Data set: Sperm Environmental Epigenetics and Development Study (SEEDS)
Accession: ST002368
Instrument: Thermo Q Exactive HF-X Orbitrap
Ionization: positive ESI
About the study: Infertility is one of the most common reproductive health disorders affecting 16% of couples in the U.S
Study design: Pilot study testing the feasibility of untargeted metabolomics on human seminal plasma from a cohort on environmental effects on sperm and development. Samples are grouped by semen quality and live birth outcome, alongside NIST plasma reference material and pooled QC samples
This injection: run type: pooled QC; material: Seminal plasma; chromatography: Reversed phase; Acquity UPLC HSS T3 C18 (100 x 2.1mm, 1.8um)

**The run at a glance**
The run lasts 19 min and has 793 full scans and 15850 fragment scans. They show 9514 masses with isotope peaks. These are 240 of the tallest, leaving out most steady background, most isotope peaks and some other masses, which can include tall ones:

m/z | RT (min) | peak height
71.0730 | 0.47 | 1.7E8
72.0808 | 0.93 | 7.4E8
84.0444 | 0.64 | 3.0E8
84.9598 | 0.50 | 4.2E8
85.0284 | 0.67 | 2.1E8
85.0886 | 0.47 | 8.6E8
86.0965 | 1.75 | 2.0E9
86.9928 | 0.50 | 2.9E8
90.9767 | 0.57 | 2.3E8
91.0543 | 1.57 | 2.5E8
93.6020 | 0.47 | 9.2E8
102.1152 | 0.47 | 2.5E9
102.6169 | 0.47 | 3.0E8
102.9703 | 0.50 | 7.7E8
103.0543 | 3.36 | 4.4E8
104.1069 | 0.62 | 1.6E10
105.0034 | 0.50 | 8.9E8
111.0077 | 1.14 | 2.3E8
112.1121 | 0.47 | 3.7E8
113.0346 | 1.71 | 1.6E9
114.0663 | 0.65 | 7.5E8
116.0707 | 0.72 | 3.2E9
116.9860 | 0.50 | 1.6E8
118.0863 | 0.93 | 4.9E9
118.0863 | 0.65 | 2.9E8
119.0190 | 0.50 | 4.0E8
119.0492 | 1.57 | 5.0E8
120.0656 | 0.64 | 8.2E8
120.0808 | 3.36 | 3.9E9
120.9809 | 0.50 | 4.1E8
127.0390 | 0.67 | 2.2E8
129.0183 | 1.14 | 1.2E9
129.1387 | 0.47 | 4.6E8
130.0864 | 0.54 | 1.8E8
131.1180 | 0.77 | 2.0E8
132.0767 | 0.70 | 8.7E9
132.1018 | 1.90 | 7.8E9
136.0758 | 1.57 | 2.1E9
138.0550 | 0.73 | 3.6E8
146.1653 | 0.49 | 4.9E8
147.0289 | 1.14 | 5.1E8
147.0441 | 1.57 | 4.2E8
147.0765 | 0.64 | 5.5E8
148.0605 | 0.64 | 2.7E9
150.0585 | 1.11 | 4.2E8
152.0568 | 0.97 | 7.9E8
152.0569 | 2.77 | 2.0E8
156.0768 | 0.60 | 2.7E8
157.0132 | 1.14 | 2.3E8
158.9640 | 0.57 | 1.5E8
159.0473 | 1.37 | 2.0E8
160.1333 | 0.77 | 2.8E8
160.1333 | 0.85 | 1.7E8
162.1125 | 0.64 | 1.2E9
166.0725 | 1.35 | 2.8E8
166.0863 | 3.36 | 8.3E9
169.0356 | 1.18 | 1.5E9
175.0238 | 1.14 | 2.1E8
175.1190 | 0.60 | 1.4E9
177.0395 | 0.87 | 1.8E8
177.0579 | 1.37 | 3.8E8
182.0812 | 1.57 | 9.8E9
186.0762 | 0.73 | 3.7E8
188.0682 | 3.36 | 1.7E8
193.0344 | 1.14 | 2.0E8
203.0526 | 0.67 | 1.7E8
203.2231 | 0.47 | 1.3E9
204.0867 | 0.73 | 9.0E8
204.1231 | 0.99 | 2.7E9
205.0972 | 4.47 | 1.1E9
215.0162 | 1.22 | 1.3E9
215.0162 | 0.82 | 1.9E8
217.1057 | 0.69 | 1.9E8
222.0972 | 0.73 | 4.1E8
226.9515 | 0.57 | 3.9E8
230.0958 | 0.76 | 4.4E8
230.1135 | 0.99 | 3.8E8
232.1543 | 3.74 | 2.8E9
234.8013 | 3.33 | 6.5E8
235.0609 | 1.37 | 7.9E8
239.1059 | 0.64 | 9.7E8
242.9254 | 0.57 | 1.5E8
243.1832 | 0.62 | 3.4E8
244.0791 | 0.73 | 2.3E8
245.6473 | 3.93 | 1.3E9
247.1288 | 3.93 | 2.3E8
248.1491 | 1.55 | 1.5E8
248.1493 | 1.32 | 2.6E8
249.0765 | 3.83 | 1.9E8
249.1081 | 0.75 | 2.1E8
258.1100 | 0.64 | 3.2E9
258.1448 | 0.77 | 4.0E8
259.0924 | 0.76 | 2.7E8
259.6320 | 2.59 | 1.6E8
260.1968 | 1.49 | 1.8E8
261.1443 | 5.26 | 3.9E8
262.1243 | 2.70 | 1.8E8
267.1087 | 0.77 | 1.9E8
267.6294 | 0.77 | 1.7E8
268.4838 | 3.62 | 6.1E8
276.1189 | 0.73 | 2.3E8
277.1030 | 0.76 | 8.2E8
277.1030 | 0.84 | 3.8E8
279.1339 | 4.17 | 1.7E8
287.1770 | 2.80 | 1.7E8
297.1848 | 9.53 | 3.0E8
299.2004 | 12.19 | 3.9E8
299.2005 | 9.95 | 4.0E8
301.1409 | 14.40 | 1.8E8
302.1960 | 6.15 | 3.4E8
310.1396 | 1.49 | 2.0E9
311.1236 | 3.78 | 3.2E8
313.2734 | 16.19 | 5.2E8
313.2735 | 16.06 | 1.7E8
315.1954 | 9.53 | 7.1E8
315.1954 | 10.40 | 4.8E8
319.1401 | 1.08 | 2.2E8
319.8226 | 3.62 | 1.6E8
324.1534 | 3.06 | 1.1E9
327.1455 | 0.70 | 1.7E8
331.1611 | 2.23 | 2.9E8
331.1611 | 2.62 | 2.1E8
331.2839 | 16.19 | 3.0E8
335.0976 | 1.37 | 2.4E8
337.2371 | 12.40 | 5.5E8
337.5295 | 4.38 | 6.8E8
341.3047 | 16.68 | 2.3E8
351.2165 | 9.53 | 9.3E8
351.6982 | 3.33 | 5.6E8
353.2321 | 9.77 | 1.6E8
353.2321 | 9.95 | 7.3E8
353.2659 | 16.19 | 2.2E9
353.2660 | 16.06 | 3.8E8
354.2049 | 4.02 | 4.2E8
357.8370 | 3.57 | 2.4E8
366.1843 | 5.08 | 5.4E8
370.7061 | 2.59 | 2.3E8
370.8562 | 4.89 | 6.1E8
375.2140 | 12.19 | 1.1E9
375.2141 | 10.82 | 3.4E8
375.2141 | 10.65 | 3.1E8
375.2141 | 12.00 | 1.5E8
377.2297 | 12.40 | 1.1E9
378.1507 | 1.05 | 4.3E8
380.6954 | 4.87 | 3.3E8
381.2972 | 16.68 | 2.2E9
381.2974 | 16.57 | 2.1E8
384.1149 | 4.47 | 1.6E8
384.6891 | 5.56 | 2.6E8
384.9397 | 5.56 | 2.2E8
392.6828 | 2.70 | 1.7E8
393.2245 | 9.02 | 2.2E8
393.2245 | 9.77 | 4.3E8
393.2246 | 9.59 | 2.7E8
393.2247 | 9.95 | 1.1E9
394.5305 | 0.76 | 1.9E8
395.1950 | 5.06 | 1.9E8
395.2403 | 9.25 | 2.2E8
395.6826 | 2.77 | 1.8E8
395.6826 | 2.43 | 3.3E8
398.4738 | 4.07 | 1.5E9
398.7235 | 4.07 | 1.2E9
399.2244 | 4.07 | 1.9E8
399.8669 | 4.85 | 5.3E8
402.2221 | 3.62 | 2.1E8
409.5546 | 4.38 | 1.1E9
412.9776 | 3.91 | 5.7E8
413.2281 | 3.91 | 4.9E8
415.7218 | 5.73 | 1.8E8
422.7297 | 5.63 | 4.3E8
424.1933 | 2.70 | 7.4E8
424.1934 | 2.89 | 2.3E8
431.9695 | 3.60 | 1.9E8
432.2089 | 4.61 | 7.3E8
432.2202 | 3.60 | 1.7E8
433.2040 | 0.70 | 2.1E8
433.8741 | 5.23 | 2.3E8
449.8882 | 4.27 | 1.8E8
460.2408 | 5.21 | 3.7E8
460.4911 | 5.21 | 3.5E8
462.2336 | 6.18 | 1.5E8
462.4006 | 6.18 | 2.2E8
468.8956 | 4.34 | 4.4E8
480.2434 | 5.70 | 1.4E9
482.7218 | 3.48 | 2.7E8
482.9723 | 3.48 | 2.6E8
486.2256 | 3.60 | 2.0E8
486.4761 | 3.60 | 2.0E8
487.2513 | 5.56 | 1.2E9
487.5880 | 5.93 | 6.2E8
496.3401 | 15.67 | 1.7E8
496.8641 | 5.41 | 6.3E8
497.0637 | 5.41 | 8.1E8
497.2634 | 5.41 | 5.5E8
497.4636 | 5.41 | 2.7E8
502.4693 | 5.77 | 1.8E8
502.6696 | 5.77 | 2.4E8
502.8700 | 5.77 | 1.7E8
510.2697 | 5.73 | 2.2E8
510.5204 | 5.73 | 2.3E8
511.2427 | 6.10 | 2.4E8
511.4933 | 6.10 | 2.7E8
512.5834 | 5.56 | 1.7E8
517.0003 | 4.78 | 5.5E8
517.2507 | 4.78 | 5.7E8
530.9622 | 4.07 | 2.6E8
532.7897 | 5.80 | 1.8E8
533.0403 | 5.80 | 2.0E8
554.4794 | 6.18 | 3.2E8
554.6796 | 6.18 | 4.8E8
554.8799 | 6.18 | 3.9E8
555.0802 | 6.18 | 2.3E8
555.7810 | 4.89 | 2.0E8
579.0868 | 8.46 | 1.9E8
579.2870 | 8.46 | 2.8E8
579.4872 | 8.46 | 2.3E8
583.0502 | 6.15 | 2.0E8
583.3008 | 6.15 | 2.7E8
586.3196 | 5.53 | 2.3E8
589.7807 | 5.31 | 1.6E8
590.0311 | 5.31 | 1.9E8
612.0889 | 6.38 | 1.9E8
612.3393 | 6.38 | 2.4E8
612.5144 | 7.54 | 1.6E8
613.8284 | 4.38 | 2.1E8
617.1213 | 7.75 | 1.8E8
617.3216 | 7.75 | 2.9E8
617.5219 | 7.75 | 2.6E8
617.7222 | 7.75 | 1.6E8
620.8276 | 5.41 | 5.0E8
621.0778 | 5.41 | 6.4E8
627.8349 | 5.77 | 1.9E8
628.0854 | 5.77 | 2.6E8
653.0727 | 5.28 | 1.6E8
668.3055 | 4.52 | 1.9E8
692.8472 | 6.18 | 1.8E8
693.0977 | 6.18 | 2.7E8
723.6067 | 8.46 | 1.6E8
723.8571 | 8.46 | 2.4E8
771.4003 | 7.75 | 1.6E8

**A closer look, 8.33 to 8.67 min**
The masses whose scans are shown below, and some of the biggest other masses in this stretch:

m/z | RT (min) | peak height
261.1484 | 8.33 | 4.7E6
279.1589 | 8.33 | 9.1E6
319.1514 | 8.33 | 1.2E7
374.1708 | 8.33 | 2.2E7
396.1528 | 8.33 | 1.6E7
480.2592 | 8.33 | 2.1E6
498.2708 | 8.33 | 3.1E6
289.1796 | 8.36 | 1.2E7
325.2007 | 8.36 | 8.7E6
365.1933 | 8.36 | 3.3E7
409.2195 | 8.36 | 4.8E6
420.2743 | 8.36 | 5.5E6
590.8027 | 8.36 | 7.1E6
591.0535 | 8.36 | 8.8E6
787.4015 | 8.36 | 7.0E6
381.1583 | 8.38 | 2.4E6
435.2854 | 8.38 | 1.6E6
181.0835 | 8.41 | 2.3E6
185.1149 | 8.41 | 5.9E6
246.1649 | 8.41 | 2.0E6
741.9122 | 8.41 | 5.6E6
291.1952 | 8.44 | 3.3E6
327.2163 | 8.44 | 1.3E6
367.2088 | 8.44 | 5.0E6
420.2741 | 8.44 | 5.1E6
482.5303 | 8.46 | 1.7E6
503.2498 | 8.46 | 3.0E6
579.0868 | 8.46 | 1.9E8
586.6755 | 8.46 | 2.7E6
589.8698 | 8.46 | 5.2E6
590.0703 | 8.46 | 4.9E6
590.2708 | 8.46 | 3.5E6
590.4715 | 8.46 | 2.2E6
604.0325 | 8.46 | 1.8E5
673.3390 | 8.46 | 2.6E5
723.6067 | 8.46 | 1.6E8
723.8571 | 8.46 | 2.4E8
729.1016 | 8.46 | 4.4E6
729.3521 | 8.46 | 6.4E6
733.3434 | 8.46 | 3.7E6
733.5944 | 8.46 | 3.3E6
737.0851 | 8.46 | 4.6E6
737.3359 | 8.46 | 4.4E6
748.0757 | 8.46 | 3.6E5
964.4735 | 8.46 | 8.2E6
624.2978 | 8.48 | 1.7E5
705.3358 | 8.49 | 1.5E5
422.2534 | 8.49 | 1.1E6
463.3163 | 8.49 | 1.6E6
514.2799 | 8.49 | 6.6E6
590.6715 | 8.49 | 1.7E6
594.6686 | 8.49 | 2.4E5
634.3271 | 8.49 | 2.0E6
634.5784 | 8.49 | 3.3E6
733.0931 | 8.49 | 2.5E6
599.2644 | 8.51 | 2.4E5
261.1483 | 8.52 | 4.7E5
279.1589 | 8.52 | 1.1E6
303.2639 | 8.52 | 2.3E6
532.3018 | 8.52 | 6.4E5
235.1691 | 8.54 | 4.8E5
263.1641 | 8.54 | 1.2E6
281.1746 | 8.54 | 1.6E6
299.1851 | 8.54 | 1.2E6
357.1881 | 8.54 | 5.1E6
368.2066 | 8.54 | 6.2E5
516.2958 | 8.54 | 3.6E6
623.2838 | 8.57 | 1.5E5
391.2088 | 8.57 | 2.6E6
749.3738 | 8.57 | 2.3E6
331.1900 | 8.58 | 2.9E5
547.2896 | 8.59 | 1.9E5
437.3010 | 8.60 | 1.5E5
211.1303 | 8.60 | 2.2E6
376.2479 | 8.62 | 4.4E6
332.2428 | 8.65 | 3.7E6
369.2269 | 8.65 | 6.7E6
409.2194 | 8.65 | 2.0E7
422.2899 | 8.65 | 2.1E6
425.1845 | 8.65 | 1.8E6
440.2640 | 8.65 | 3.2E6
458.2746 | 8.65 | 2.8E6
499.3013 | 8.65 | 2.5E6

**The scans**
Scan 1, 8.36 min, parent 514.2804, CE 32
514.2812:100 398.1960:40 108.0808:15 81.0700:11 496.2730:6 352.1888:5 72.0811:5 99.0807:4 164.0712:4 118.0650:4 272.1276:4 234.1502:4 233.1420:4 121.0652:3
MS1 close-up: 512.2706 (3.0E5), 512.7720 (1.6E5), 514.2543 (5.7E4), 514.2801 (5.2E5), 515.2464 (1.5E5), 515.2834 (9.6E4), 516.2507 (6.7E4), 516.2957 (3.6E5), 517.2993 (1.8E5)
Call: Fragment formulas: 398.1960 C23H28NO5+, 108.0808 C7H10N+. Best ion formula, uncertain: C29H40NO7+.

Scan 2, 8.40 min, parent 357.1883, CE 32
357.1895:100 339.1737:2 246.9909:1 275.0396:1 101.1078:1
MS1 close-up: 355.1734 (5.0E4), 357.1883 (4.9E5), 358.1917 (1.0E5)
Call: Best ion formula, uncertain: C16H30NaO7+. A better scan would help confirm this.

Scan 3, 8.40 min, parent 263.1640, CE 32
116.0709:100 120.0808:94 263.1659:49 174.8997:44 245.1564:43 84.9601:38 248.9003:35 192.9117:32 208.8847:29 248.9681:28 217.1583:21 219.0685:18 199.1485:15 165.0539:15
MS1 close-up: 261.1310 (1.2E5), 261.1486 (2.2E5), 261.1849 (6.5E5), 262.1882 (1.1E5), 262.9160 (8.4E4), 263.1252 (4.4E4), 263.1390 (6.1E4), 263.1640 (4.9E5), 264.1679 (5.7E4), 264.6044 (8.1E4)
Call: Losses from the precursor: CH2O2 to 217.1583, CH2O2 + H2O to 199.1485.

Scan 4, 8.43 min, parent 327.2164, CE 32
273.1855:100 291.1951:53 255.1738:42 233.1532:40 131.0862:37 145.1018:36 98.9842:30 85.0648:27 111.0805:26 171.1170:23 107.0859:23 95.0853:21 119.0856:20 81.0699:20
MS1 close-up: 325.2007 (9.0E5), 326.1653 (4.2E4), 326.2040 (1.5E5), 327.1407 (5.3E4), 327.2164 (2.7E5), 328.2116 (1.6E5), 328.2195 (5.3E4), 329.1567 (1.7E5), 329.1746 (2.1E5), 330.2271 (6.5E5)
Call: Fragment formulas: 291.1951 C18H27O3+, 273.1855 C18H25O2+. Composition C18H31O5+; not identified further.

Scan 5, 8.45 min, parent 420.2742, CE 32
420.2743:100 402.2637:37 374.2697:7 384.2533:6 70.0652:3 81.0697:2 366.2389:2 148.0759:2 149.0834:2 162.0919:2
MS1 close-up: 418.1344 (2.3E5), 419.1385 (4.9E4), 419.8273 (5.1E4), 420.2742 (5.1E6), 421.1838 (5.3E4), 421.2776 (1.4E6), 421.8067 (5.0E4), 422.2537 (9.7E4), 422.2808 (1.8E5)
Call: Assigned ions: 402.2637 C24H36NO4+, 384.2533 C24H34NO3+, 374.2697 C23H36NO3+. Likely formula C24H37NO5 ([M+H]+, ion C24H38NO5+).
Structure candidates for C24H37NO5 [M+H]+, most likely first:
Aspochalasin E, CC1=CC2C=C(C)C(C)C3C(CC(C)C)NC(=O)C23C(=O)CC(O)C(O)C(O)CC1 15%
none of these 85%

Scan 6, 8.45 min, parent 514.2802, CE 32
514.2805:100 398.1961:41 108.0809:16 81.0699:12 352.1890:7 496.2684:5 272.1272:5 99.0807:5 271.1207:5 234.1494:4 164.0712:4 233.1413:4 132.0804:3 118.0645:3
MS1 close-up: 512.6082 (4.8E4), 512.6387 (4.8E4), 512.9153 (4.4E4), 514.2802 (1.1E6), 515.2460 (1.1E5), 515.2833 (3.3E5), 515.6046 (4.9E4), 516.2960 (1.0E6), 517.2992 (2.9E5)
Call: Peaks explained: 496.2684 C29H38NO6+, 398.1961 C23H28NO5+, 108.0809 C7H10N+, 81.0699 C6H9+. Best ion formula, uncertain: C29H40NO7+.

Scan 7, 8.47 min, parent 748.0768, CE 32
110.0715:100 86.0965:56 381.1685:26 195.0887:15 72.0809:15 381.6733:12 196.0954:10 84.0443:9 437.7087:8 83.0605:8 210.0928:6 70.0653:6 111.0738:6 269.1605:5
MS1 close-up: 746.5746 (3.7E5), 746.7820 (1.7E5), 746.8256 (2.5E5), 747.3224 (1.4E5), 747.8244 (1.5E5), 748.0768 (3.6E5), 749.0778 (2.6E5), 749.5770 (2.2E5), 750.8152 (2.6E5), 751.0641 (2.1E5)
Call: By mass alone: 110.0715 C5H8N3+, 86.0965 C5H12N+, 84.0443 C4H6NO+, 83.0605 C4H7N2+, 72.0809 C4H10N+. Often a marker: 110.0715 (histidine immonium), 86.0965 (leucine or isoleucine immonium); isomers are possible.

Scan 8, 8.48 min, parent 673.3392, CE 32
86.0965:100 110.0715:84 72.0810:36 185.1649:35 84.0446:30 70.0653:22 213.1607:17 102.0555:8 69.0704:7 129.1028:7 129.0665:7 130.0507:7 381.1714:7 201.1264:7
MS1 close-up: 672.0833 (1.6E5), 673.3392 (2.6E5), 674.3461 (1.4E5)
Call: By mass alone: 110.0715 C5H8N3+, 86.0965 C5H12N+, 84.0446 C4H6NO+, 72.0810 C4H10N+, 70.0653 C4H8N+. Often a marker: 110.0715 (histidine immonium), 86.0965 (leucine or isoleucine immonium), 84.0446 (glutamate or glutamine fragment); isomers are possible.

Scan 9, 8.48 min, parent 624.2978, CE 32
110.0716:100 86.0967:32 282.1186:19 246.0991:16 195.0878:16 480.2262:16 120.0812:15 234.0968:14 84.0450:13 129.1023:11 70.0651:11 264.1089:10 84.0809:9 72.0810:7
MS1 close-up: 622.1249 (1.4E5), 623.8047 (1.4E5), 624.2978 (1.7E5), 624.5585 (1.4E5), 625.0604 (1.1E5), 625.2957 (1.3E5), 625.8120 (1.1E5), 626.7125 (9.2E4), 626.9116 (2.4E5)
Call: By mass alone: 129.1023 C6H13N2O+, 120.0812 C8H10N+, 110.0716 C5H8N3+, 86.0967 C5H12N+, 84.0450 C4H6NO+. Often a marker: 110.0716 (histidine immonium), 86.0967 (leucine or isoleucine immonium); isomers are possible. The spectrum may be mixed.

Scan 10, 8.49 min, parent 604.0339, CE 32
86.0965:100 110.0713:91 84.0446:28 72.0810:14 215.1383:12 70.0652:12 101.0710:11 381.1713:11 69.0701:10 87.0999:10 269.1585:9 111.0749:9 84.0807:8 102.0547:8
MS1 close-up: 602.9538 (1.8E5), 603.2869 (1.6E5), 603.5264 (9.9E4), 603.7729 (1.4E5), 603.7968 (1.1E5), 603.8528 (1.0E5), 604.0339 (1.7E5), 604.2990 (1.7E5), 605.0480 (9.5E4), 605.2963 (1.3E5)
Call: By mass alone: 110.0713 C5H8N3+, 86.0965 C5H12N+, 84.0446 C4H6NO+, 72.0810 C4H10N+, 70.0652 C4H8N+. Often a marker: 110.0713 (histidine immonium), 86.0965 (leucine or isoleucine immonium), 84.0446 (glutamate or glutamine fragment); isomers are possible. The spectrum may be mixed.

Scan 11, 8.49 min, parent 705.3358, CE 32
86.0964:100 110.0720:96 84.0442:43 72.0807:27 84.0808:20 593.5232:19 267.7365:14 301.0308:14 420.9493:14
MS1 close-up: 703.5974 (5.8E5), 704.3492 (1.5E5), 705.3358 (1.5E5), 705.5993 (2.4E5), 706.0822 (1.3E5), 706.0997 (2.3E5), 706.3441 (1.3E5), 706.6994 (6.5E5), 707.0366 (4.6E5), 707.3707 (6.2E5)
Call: By mass alone: 86.0964 C5H12N+, 84.0808 C5H10N+, 84.0442 C4H6NO+, 72.0807 C4H10N+. Often a marker: 86.0964 (leucine or isoleucine immonium), 84.0808 (lysine or pipecolate immonium), 84.0442 (glutamate or glutamine fragment); isomers are possible. The spectrum may be mixed.

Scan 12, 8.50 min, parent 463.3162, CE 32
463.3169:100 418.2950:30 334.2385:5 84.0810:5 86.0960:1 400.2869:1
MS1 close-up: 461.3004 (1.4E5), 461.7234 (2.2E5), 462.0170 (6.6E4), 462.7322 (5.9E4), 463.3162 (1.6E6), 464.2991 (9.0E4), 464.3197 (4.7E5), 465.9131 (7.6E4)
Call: Losses from the precursor: CH3NO to 418.2950. Fragment formulas: 418.2950 C25H40NO4+, 334.2385 C20H32NO3+. Best ion formula, uncertain: C26H43N2O5+.

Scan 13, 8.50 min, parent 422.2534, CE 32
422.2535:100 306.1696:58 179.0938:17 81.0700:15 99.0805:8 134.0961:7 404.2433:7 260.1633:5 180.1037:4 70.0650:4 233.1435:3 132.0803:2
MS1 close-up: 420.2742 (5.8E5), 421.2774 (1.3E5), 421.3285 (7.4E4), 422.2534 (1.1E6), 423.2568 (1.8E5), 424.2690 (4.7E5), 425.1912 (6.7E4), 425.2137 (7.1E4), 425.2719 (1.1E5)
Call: Fragment formulas: 306.1696 C17H24NO4+, 81.0700 C6H9+. Best ion formula, uncertain: C23H36NO6+.

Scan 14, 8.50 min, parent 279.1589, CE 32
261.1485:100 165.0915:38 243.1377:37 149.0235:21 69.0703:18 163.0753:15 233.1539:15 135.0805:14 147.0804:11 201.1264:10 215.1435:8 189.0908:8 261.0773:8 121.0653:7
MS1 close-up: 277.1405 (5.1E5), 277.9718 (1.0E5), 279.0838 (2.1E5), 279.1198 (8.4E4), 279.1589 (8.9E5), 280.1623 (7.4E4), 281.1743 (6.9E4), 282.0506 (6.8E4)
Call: Fragment formulas: 261.1485 C16H21O3+, 165.0915 C10H13O2+. Likely formula C16H22O4 ([M+H]+, ion C16H23O4+).

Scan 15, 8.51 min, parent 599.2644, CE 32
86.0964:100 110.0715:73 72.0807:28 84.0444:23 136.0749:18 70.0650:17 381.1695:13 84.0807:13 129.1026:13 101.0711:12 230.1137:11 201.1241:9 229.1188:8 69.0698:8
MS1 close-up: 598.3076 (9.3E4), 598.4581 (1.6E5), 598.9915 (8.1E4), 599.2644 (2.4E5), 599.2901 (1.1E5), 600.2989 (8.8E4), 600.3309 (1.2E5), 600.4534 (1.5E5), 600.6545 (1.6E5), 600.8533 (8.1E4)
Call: By mass alone: 110.0715 C5H8N3+, 86.0964 C5H12N+, 84.0444 C4H6NO+, 72.0807 C4H10N+, 70.0650 C4H8N+. Often a marker: 110.0715 (histidine immonium), 86.0964 (leucine or isoleucine immonium), 84.0444 (glutamate or glutamine fragment); isomers are possible.

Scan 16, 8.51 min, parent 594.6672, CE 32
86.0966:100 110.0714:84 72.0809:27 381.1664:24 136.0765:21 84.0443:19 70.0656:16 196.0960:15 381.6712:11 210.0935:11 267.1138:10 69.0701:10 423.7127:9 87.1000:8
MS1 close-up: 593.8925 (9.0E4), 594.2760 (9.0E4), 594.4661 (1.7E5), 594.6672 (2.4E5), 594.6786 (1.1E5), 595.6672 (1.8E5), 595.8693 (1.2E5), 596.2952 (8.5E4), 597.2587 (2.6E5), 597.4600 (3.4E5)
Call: By mass alone: 110.0714 C5H8N3+, 86.0966 C5H12N+, 84.0443 C4H6NO+, 72.0809 C4H10N+, 70.0656 C4H8N+. Often a marker: 110.0714 (histidine immonium), 86.0966 (leucine or isoleucine immonium), 84.0443 (glutamate or glutamine fragment); isomers are possible. The spectrum may be mixed.

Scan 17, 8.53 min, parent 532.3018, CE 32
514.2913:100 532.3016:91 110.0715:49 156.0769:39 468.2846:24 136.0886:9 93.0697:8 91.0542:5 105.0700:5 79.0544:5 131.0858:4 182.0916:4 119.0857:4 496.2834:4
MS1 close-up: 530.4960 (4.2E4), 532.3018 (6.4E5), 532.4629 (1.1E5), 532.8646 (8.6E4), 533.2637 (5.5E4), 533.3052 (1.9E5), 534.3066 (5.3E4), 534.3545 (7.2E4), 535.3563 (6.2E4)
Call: Assigned product ions: 514.2913 C28H40N3O6+, 156.0769 C6H10N3O2+, 110.0715 C5H8N3+. Likely formula C28H41N3O7 ([M+H]+, ion C28H42N3O7+).
Structure candidates for C28H41N3O7 [M+H]+, most likely first:
CCC=CCC(O)C=CC1OC(C(O)CC=CCC=CCCC(=O)NC(Cc2cnc[nH]2)C(=O)O)CC1O (in silico) 13%
none of these 87%

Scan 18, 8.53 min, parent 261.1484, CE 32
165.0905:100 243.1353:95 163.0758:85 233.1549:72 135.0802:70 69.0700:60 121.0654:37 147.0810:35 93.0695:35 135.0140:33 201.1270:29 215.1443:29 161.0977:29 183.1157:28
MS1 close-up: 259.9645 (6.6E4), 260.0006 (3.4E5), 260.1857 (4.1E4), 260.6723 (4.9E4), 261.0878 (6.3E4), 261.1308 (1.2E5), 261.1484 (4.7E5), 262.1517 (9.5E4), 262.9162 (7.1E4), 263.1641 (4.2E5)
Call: Appears at about the same time as scan 14, and together they fit one molecule, C16H22O4, as [M+H]+ there and [M+H-H2O]+ here. The ion is then C16H21O3+.

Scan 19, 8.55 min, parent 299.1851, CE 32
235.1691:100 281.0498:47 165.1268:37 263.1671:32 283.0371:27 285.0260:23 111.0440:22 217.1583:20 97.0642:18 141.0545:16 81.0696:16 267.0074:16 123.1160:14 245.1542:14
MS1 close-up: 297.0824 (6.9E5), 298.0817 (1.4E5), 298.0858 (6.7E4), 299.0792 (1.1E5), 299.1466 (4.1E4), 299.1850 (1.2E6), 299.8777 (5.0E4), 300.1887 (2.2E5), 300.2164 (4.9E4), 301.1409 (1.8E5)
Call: Fragment formulas: 235.1691 C15H23O2+, 165.1268 C11H17O+. Composition C16H27O5+; not identified further.

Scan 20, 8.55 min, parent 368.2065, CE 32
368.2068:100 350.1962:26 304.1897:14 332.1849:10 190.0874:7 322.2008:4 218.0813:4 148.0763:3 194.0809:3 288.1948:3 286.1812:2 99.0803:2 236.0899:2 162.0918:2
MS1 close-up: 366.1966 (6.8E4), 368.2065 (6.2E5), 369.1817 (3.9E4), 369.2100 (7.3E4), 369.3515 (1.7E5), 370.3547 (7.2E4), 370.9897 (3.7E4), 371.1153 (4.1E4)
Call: Peaks explained: 350.1962 C19H28NO5+, 332.1849 C19H26NO4+. Composition C19H30NO6+; not identified further.

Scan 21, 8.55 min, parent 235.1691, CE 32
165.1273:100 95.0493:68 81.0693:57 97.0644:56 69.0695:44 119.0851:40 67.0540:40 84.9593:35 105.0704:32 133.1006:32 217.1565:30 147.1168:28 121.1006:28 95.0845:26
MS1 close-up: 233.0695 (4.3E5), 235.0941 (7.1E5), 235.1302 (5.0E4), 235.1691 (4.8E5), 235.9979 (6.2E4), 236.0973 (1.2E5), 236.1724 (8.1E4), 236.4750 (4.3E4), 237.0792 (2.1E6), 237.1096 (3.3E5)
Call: Appears at about the same time as scan 19, which has this ion among its fragments, so it may be a piece formed before the scan. Without that clue: Assigned product ions: 165.1273 C11H17O+, 95.0493 C6H7O+. Composition C15H23O2+; not identified further.

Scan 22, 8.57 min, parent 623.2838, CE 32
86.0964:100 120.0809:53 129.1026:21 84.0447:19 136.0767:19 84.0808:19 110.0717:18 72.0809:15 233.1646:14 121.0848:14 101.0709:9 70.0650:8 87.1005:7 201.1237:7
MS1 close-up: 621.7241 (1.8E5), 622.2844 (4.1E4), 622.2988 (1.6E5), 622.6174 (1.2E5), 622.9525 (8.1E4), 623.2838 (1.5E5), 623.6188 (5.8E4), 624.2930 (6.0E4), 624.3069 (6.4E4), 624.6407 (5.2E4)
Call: By mass alone: 129.1026 C6H13N2O+, 120.0809 C8H10N+, 86.0964 C5H12N+, 84.0808 C5H10N+, 84.0447 C4H6NO+. Often a marker: 120.0809 (phenylalanine immonium), 86.0964 (leucine or isoleucine immonium), 84.0808 (lysine or pipecolate immonium); isomers are possible. The spectrum may be mixed.

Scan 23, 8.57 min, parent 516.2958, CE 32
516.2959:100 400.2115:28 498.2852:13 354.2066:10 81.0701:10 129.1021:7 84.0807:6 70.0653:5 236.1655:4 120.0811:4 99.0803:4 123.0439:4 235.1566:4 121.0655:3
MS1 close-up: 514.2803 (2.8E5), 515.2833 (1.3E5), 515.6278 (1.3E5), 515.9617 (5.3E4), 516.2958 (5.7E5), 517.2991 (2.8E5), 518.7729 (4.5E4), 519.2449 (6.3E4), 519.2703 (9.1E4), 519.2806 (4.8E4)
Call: Losses from the precursor: H2O to 498.2852. Assigned ions: 498.2852 C29H40NO6+, 400.2115 C23H30NO5+, 354.2066 C22H28NO3+. Likely formula C29H41NO7 ([M+H]+, ion C29H42NO7+).

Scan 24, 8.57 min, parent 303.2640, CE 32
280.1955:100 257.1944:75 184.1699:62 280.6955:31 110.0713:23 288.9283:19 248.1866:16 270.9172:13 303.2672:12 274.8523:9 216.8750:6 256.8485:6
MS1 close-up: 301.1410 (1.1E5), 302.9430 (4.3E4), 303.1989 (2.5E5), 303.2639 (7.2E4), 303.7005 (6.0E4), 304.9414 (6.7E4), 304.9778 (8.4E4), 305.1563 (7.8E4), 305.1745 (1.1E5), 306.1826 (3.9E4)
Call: Best ion formula, uncertain: C16H35N2O3+. A better scan would help confirm this. Some main peaks are unassigned, so the spectrum may be mixed. The spectrum may be mixed.

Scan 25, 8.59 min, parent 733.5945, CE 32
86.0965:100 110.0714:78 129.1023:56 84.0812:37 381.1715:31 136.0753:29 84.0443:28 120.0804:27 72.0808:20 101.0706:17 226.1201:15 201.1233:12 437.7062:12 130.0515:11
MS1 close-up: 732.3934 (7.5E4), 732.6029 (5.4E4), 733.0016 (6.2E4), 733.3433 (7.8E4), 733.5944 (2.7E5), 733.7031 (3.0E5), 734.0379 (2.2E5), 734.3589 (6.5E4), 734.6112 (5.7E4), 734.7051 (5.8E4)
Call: By mass alone: 129.1023 C6H13N2O+, 110.0714 C5H8N3+, 86.0965 C5H12N+, 84.0812 C5H10N+, 84.0443 C4H6NO+. Often a marker: 110.0714 (histidine immonium), 86.0965 (leucine or isoleucine immonium), 84.0812 (lysine or pipecolate immonium); isomers are possible. The spectrum may be mixed.

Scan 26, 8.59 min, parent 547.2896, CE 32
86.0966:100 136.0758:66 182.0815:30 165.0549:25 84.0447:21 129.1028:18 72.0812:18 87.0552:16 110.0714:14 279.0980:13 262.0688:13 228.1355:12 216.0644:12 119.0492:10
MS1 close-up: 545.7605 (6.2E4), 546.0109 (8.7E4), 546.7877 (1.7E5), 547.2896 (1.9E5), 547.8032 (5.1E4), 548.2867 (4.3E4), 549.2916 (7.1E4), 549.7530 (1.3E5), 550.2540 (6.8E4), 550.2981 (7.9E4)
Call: Likely formula C26H44N4O6 ([M+K]+, ion C26H44KN4O6+). Another ion of the same compound would help confirm this. The spectrum may be mixed.

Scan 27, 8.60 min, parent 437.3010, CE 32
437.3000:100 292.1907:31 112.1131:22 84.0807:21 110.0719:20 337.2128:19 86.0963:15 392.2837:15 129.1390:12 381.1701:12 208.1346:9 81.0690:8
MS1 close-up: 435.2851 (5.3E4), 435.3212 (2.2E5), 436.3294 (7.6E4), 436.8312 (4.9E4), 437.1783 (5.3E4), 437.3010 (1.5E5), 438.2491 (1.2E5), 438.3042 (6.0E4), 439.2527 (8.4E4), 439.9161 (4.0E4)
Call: Composition C24H41N2O5+; not identified further. Another ion of the same compound would help confirm this.

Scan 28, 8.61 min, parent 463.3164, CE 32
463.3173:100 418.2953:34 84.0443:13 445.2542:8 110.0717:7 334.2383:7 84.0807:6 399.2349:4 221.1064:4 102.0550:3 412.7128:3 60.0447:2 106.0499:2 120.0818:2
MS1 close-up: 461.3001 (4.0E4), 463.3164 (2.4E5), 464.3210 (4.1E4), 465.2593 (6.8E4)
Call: Losses from the precursor: CH3NO to 418.2953. Best ion formula, uncertain: C26H43N2O5+. A better scan would help confirm this.

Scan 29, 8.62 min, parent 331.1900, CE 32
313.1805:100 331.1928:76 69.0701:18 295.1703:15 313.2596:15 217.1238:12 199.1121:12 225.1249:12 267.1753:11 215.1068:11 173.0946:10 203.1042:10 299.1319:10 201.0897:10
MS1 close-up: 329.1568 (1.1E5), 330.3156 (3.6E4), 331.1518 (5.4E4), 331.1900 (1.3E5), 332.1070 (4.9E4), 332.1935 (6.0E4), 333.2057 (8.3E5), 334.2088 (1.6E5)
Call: Losses from the precursor: H2O to 313.1805, 2 H2O to 295.1703, CH2O2 + H2O to 267.1753. Candidate ion formulas, none certain: C20H27O4+ 0.95. If right, neutral C20H26O4, [M+H]+. Assuming C20H27O4+: fragment formulas: 313.1805 C20H25O3+, 295.1703 C20H23O2+, 69.0701 C5H9+.

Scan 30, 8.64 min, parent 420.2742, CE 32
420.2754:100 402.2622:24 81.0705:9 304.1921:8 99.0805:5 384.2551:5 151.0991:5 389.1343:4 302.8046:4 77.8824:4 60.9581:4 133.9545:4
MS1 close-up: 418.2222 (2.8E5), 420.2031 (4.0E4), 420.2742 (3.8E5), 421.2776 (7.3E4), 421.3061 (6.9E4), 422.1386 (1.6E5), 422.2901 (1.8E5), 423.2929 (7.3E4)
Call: Assigned ions: 99.0805 C6H11O+, 81.0705 C6H9+. Best ion formula, uncertain: C24H38NO5+.

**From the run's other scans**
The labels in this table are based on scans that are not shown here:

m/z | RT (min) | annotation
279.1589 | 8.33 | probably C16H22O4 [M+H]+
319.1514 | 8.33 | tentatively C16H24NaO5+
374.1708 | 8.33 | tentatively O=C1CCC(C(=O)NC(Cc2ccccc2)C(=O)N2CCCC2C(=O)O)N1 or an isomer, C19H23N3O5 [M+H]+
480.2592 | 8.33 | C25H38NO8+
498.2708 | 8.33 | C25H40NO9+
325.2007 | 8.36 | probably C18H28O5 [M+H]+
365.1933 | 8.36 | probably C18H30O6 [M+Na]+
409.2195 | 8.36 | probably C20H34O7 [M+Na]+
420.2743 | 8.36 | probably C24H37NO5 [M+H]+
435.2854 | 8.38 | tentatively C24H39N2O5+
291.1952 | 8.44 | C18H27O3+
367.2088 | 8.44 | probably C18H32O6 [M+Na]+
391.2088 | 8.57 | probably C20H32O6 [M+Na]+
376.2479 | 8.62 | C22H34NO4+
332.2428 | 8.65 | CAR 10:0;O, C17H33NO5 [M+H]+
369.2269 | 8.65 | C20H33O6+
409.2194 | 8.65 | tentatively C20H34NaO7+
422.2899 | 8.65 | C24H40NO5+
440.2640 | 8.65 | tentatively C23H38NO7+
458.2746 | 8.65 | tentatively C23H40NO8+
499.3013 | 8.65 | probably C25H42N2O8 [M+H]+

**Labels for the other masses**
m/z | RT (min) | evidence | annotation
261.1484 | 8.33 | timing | probably [M+H-H2O]+ of the molecule that gives 279.1589 (C16H22O4)
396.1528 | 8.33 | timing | probably [M+Na]+ of the molecule that gives 374.1708 (C19H23N3O5)
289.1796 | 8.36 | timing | probably [M+H-2H2O]+ of the molecule that gives 325.2007 (C18H28O5)
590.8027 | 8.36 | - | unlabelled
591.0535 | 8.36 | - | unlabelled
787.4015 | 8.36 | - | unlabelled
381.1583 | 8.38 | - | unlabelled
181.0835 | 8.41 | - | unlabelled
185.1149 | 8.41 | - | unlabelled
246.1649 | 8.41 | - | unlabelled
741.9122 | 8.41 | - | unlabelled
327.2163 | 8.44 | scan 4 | C18H31O5+
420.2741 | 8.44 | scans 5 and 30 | probably C24H37NO5 [M+H]+
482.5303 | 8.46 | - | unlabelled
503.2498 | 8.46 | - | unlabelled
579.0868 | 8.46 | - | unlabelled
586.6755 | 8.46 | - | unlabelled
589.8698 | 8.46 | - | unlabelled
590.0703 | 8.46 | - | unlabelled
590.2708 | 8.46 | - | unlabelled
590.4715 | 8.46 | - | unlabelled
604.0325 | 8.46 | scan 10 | unlabelled
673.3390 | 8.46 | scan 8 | unlabelled
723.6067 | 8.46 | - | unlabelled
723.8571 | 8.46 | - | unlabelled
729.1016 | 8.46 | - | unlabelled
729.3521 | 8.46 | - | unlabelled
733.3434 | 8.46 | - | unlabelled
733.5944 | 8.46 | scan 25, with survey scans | probably an isotope peak of 733.0931
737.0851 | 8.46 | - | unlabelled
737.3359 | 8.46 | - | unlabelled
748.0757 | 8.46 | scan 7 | unlabelled
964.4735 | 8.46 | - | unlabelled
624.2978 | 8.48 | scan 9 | unlabelled
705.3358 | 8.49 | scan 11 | unlabelled
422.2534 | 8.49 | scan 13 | tentatively C23H36NO6+
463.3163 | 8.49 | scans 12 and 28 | tentatively C26H43N2O5+
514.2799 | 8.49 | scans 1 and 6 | tentatively C29H40NO7+
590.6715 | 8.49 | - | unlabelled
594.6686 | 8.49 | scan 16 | unlabelled
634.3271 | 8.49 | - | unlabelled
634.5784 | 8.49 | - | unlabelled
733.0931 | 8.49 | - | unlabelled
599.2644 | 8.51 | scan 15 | unlabelled
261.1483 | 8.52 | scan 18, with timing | probably [M+H-H2O]+ of the molecule that gives 279.1589 (C16H22O4)
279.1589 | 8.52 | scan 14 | probably C16H22O4 [M+H]+
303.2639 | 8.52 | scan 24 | tentatively C16H35N2O3+ (the spectrum may be mixed)
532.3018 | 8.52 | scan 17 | probably C28H41N3O7 [M+H]+
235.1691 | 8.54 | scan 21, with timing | C15H23O2+, probably an in-source fragment of the molecule that gives 299.1851 (C16H26O5)
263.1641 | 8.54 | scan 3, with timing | probably [M+H-2H2O]+ of the molecule that gives 299.1851 (C16H26O5)
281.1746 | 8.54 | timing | probably [M+H-H2O]+ of the molecule that gives 299.1851 (C16H26O5)
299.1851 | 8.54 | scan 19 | C16H27O5+, which with 281.1746, 263.1641 and 235.1691 fits [M+H]+ of C16H26O5
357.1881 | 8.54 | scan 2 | tentatively C16H30NaO7+
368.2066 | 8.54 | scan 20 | C19H30NO6+
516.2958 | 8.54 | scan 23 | probably C29H41NO7 [M+H]+
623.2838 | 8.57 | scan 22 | unlabelled
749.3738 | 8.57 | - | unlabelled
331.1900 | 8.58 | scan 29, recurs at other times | unlabelled (perhaps background, or a peak's tail)
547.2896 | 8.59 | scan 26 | probably C26H44N4O6 [M+K]+ (the spectrum may be mixed)
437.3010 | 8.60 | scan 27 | probably C24H41N2O5+
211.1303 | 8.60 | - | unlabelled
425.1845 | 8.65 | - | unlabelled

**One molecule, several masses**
- At 8.33 min, 2 masses probably come from one molecule, tentatively O=C1CCC(C(=O)NC(Cc2ccccc2)C(=O)N2CCCC2C(=O)O)N1 or an isomer (C19H23N3O5): 374.1708 [M+H]+ and 396.1528 [M+Na]+.
- At 8.33 min, 2 masses probably come from one molecule, C16H22O4: 279.1589 [M+H]+ and 261.1484 [M+H-H2O]+.
- At 8.36 min, 2 masses probably come from one molecule, C18H28O5: 325.2007 [M+H]+ and 289.1796 [M+H-2H2O]+.
- At 8.52 min, 2 masses probably come from one molecule, C16H22O4: 279.1589 [M+H]+ and 261.1483 [M+H-H2O]+.
- At 8.54 min, 4 masses probably come from one molecule, C16H26O5: 299.1851 [M+H]+, 281.1746 [M+H-H2O]+, 263.1641 [M+H-2H2O]+ and 235.1691 fragment.